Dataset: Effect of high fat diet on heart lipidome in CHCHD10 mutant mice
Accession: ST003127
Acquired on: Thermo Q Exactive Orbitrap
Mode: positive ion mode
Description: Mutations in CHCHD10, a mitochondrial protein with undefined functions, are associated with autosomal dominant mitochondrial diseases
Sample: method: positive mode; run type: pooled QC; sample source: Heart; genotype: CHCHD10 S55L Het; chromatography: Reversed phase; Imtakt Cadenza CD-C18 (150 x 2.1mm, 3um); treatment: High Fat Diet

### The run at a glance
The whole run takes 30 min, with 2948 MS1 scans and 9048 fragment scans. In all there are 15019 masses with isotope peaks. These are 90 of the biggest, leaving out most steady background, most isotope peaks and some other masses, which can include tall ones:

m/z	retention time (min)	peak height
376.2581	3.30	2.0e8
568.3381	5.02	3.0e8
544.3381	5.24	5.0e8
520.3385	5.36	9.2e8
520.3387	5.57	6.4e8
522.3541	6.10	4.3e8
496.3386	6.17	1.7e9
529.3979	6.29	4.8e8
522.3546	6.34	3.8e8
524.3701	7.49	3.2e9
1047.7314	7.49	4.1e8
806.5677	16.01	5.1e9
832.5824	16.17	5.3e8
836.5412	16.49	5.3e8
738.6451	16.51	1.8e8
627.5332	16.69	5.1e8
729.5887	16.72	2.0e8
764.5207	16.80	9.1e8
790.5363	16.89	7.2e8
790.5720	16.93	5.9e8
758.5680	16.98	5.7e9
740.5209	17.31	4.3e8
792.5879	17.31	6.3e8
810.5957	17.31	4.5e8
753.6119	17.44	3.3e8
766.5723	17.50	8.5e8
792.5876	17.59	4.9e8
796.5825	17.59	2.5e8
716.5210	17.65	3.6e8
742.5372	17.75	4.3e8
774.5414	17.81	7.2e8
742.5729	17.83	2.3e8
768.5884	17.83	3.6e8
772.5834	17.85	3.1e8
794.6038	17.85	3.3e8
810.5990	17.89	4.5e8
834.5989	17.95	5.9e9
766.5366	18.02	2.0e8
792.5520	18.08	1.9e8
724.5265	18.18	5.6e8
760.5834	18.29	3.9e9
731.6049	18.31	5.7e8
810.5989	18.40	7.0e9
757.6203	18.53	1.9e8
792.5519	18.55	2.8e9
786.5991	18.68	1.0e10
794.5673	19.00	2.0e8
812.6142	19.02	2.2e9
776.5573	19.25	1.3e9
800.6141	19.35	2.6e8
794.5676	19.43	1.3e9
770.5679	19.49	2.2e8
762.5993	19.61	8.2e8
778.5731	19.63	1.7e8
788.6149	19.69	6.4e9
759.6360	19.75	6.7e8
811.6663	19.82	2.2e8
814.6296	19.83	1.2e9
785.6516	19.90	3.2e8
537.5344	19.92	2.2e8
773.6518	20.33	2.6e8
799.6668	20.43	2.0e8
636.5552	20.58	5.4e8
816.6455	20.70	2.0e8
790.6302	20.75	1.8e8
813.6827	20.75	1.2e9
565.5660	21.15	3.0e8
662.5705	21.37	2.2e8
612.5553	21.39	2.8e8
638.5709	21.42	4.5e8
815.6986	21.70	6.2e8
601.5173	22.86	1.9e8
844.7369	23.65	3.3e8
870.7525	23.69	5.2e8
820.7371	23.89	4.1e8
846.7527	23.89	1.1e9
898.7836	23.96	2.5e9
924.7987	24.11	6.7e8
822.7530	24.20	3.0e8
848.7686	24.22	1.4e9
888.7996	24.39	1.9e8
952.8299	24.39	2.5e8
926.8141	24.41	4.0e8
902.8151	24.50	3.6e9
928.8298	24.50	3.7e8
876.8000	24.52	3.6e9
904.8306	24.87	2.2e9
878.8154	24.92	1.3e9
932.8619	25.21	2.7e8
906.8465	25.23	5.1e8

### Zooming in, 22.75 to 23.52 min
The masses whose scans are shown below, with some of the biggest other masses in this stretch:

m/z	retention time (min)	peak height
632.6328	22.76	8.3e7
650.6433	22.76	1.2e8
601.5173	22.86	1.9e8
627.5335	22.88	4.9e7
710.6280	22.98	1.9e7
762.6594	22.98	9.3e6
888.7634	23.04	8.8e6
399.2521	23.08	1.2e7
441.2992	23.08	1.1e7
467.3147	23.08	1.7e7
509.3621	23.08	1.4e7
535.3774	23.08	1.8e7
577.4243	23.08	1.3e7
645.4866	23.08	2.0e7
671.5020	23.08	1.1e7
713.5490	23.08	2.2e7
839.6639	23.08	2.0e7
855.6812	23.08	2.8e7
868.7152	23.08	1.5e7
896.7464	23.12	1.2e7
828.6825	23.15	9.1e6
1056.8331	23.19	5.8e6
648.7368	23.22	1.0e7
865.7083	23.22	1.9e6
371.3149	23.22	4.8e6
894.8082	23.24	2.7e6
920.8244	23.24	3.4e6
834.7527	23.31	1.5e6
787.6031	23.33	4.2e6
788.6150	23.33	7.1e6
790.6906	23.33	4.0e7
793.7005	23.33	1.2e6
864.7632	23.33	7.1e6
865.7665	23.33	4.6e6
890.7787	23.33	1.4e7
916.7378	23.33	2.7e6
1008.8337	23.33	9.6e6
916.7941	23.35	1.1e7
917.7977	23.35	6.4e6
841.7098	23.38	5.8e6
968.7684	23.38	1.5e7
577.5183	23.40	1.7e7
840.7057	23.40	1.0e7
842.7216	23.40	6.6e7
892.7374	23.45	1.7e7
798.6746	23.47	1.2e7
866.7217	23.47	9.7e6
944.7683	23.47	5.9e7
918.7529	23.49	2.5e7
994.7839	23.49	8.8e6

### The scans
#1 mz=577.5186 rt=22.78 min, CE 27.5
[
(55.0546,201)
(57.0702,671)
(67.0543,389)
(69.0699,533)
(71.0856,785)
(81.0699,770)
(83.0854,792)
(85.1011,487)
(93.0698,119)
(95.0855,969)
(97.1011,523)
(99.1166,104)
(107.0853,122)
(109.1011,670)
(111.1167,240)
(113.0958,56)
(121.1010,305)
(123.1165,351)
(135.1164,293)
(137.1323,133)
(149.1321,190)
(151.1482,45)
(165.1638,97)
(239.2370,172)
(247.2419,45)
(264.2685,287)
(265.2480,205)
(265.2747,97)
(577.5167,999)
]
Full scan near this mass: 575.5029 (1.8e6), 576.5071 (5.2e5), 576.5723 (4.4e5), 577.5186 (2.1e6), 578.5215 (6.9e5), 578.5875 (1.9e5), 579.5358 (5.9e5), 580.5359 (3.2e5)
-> Ion formula C37H69O4+; adduct and structure open. Likely class: Glycerolipids.

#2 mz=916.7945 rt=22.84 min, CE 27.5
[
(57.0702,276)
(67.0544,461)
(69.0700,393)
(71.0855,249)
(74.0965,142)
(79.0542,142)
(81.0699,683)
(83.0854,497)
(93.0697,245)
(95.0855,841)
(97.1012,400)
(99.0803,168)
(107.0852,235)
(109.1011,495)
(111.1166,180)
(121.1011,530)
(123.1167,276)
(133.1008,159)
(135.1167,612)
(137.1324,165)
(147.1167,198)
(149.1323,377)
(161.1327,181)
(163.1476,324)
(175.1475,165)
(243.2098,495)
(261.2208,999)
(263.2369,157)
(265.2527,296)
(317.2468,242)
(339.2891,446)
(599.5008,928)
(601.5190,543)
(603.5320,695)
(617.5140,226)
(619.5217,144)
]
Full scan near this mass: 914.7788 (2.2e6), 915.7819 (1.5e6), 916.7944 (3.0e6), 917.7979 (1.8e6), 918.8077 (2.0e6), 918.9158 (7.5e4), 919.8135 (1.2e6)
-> Best ion formula, uncertain: C57H106NO7+.

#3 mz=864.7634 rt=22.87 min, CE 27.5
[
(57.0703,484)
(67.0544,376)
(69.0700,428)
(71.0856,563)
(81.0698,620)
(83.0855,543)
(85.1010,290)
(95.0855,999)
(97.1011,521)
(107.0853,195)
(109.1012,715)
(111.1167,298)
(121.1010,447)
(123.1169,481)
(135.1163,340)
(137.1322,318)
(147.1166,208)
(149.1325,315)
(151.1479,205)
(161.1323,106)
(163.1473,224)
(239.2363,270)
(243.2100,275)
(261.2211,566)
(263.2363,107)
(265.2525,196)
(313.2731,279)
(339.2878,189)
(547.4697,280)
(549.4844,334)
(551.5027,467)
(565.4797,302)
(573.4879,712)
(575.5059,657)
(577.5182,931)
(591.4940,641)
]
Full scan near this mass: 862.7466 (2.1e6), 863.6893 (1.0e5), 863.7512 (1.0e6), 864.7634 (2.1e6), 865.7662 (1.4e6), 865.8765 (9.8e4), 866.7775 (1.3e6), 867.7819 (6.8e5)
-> Ion formula C53H102NO7+; adduct and structure open. Likely class: Glycerolipids.

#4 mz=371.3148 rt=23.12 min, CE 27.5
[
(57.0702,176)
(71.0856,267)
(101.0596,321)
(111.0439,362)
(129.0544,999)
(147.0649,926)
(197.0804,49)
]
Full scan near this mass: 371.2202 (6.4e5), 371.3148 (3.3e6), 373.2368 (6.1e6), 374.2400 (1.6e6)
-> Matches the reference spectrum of Di(2-ethylhexyl) adipate. Formula C22H42O4, ion [M+H]+, structure CCCCC(CC)COC(=O)CCCCC(=O)OCC(CC)CCCC. Belongs to Lipids and lipid-like molecules / Fatty Acyls.

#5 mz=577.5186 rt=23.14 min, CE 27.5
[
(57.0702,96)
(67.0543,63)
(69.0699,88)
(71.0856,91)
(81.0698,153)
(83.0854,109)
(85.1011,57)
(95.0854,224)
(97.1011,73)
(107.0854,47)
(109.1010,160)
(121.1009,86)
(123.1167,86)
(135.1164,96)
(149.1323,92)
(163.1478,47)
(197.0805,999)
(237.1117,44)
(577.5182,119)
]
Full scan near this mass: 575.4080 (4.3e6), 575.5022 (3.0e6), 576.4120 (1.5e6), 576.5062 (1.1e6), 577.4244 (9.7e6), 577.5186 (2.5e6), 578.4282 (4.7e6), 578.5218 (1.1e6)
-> Best ion formula, uncertain: C37H69O4+. The spectrum may be mixed.

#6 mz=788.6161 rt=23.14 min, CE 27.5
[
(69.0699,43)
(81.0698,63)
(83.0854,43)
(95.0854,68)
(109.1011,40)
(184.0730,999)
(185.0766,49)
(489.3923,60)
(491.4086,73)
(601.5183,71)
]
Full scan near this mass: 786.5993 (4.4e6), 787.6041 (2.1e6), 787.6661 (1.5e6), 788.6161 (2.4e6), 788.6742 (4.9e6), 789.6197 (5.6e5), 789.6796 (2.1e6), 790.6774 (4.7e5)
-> Probably PC 36:1, C44H86NO8P, as [M+H]+. The spectrum may be mixed.

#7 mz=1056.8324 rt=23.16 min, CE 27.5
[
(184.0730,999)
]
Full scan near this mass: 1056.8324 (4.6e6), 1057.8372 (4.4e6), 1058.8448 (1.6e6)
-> Ion C64H115NO8P+, likely [M+H]+ of C64H114NO8P; structure open.

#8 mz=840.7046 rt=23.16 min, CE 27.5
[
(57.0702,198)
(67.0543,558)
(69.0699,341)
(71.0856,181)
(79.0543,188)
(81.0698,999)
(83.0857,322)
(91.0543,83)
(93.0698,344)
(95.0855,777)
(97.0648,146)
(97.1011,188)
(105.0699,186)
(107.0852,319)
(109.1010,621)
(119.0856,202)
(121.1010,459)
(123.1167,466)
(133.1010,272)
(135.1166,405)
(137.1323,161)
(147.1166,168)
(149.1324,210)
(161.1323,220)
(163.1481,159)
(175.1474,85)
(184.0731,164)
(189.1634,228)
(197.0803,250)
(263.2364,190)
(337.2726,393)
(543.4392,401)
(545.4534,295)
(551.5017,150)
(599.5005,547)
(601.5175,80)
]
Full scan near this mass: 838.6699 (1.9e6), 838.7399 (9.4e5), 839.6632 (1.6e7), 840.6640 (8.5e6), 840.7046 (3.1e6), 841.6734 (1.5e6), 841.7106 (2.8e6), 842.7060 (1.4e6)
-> Best ion formula, uncertain: C53H94NO6+.

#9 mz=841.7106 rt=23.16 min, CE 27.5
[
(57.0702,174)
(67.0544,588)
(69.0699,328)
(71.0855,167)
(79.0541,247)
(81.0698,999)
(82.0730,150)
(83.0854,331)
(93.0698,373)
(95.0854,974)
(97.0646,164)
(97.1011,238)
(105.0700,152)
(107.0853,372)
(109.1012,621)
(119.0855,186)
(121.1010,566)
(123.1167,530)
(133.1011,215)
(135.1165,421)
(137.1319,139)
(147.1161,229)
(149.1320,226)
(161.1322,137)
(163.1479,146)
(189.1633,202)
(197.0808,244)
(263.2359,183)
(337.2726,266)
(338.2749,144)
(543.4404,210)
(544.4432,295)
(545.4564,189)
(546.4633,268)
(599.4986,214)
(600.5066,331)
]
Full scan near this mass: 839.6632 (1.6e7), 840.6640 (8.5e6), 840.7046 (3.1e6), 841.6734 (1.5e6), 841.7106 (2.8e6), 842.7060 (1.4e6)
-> Best ion formula, uncertain: C53H94NO6+.

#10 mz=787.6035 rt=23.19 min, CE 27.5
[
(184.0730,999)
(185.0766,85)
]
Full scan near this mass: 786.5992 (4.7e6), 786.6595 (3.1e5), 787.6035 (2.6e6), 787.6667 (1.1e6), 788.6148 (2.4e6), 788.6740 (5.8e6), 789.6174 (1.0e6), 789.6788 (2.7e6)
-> Ion formula C44H85NO8P+; adduct and structure open. Likely class: Glycerophospholipids. What was isolated is the M+1 isotope of that ion.

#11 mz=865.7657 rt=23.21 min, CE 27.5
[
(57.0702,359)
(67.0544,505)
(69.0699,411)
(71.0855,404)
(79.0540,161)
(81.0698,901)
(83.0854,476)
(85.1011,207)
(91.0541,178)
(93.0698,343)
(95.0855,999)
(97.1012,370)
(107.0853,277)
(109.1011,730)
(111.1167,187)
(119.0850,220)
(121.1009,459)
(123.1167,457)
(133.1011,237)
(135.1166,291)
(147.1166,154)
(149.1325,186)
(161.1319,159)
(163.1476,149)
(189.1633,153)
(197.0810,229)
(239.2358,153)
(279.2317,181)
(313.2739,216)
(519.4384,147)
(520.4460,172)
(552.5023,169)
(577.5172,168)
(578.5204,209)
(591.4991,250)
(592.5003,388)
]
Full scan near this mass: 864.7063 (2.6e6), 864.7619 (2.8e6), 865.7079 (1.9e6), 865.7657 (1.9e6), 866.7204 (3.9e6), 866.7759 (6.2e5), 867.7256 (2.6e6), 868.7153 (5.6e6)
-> Best ion formula, uncertain: C53H102NO7+.

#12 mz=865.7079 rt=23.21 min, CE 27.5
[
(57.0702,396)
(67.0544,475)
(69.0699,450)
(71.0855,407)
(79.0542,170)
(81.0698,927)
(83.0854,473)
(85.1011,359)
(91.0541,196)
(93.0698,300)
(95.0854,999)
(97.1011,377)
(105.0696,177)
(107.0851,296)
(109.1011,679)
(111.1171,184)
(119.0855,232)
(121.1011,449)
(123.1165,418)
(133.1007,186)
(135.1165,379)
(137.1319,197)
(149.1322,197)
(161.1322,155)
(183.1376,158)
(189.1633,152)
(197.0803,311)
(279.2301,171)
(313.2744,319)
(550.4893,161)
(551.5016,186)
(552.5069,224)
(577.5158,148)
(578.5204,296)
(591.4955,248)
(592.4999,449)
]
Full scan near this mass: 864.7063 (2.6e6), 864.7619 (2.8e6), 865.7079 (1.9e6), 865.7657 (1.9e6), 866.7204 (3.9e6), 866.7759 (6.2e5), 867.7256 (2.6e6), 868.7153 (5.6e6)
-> Best ion formula, uncertain: C55H94NO6+. The spectrum may be mixed.

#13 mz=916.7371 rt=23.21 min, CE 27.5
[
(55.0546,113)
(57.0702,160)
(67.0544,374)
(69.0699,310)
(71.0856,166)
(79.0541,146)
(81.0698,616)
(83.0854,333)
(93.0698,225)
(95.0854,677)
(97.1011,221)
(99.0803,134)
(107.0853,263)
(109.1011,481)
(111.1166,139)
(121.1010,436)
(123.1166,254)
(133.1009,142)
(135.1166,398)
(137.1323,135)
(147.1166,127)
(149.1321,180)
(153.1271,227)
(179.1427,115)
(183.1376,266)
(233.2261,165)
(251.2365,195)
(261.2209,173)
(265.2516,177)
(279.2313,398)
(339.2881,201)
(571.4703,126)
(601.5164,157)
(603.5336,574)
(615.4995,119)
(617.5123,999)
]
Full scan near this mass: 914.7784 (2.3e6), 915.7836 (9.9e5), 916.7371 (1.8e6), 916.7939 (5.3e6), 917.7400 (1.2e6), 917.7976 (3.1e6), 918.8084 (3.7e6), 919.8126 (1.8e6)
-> Best ion formula, uncertain: C59H98NO6+. The spectrum may be mixed.

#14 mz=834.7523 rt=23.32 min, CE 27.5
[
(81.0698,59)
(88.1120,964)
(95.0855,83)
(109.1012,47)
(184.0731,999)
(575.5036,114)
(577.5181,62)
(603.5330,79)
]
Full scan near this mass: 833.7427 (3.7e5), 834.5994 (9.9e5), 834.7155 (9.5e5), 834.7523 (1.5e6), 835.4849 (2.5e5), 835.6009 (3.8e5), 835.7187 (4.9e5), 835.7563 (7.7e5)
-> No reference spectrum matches. No confident formula. By mass alone: 95.0855 C7H11+, 88.1120 C5H14N+, 81.0698 C6H9+. The spectrum may be mixed.

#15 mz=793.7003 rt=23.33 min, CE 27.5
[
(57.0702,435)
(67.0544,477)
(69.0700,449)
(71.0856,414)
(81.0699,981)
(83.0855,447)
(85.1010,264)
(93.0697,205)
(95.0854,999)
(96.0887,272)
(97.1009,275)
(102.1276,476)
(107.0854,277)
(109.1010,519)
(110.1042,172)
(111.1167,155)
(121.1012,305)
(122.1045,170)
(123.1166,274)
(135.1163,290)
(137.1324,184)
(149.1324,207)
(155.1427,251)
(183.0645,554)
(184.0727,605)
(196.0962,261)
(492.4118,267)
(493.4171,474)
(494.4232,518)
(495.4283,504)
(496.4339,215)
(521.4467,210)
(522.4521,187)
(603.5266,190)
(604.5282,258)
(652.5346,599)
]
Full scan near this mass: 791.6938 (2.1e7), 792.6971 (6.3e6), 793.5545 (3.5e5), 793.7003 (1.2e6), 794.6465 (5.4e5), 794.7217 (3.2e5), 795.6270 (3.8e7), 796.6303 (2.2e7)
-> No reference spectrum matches. No confident formula. By mass alone: 109.1010 C8H13+, 102.1276 C6H16N+, 95.0854 C7H11+, 81.0699 C6H9+, 67.0544 C5H7+.

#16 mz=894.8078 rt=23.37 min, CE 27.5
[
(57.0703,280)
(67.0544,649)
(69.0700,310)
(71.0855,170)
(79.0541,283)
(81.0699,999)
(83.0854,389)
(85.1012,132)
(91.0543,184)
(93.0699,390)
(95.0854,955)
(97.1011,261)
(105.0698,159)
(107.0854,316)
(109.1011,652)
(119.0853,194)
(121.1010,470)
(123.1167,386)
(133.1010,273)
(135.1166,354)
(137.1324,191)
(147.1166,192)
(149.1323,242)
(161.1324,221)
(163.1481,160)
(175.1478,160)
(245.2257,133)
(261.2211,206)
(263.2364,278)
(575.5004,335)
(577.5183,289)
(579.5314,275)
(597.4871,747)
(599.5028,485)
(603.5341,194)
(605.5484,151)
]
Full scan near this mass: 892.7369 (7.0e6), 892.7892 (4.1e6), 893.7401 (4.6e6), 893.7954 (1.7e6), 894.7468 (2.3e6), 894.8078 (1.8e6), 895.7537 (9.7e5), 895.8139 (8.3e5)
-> Ion C55H108NO7+, likely [M+NH4]+ of C55H104O7; structure open. Likely class: Glycerolipids. A better scan would help confirm this. The spectrum may be mixed.

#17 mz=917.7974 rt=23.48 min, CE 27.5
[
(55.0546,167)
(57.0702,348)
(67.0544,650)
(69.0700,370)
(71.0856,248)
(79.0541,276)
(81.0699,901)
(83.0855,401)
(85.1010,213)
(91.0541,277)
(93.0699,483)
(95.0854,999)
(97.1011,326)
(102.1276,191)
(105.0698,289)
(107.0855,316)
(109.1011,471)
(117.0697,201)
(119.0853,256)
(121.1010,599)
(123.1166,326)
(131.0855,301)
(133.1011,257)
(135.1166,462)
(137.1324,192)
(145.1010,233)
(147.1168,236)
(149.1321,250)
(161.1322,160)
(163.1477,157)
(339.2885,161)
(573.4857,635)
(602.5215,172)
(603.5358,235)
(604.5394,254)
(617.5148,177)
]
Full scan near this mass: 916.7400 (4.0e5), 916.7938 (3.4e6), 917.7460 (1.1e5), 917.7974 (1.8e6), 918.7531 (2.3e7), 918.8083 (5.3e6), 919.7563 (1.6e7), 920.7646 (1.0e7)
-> Best ion formula, uncertain: C57H106NO7+.

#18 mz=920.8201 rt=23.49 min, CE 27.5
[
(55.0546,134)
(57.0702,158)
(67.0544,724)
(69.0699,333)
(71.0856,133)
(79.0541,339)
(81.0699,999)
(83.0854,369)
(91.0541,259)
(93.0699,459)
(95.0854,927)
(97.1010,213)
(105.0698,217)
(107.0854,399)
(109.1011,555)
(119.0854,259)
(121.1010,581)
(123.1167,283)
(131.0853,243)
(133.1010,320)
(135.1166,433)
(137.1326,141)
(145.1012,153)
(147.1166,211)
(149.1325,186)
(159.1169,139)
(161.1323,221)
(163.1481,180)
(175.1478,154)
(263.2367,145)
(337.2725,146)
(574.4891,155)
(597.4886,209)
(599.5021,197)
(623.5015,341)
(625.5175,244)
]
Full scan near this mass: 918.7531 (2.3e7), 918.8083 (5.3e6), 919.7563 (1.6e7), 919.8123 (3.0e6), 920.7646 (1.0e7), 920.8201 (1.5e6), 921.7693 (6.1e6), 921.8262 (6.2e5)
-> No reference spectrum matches. No confident formula. By mass alone: 121.1010 C9H13+, 109.1011 C8H13+, 95.0854 C7H11+, 81.0699 C6H9+, 67.0544 C5H7+. The spectrum may be mixed.

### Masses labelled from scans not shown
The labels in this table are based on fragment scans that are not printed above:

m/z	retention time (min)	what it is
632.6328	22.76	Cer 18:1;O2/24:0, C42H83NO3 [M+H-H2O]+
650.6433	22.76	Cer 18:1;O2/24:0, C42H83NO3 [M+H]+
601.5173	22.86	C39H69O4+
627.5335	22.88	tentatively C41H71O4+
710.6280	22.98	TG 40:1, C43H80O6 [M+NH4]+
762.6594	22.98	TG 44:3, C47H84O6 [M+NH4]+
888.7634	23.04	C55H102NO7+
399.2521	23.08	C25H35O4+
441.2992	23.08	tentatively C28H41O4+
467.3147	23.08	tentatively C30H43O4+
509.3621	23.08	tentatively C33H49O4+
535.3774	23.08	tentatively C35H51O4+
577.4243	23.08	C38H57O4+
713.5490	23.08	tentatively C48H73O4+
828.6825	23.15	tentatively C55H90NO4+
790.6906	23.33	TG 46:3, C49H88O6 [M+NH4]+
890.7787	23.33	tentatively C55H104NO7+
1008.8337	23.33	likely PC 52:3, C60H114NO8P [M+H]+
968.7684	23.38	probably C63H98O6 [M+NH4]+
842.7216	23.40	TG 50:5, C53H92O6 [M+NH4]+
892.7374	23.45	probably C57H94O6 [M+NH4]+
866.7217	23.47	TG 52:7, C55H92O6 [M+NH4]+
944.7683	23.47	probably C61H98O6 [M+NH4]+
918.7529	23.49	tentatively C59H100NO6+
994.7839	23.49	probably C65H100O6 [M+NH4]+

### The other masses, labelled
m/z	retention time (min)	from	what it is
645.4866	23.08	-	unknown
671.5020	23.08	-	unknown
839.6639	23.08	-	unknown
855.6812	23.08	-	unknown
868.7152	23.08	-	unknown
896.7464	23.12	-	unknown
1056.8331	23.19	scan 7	probably C64H114NO8P [M+H]+
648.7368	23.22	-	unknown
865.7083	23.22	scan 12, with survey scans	probably an isotope peak of 864.7052
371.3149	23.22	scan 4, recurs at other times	putatively Di(2-ethylhexyl) adipate, C22H42O4 [M+H]+, usually a lab contaminant (perhaps background, or a peak's tail)
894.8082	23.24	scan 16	probably C55H104O7 [M+NH4]+ (the spectrum may be mixed)
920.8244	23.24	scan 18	unknown
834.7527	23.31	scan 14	unknown
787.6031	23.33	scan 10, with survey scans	probably an isotope peak of 786.5994
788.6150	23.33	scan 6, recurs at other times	likely PC 36:1, C44H86NO8P [M+H]+ (the spectrum may be mixed) (perhaps background, or a peak's tail)
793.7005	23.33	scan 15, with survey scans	probably an isotope peak of 790.6906
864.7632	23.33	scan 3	C53H102NO7+
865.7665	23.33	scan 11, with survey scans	probably an isotope peak of 864.7632
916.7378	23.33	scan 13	tentatively C59H98NO6+ (the spectrum may be mixed)
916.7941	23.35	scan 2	tentatively C57H106NO7+
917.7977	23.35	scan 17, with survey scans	probably an isotope peak of 916.7941
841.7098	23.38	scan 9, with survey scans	probably an isotope peak of 840.7057
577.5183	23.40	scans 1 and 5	C37H69O4+
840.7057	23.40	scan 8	tentatively C53H94NO6+
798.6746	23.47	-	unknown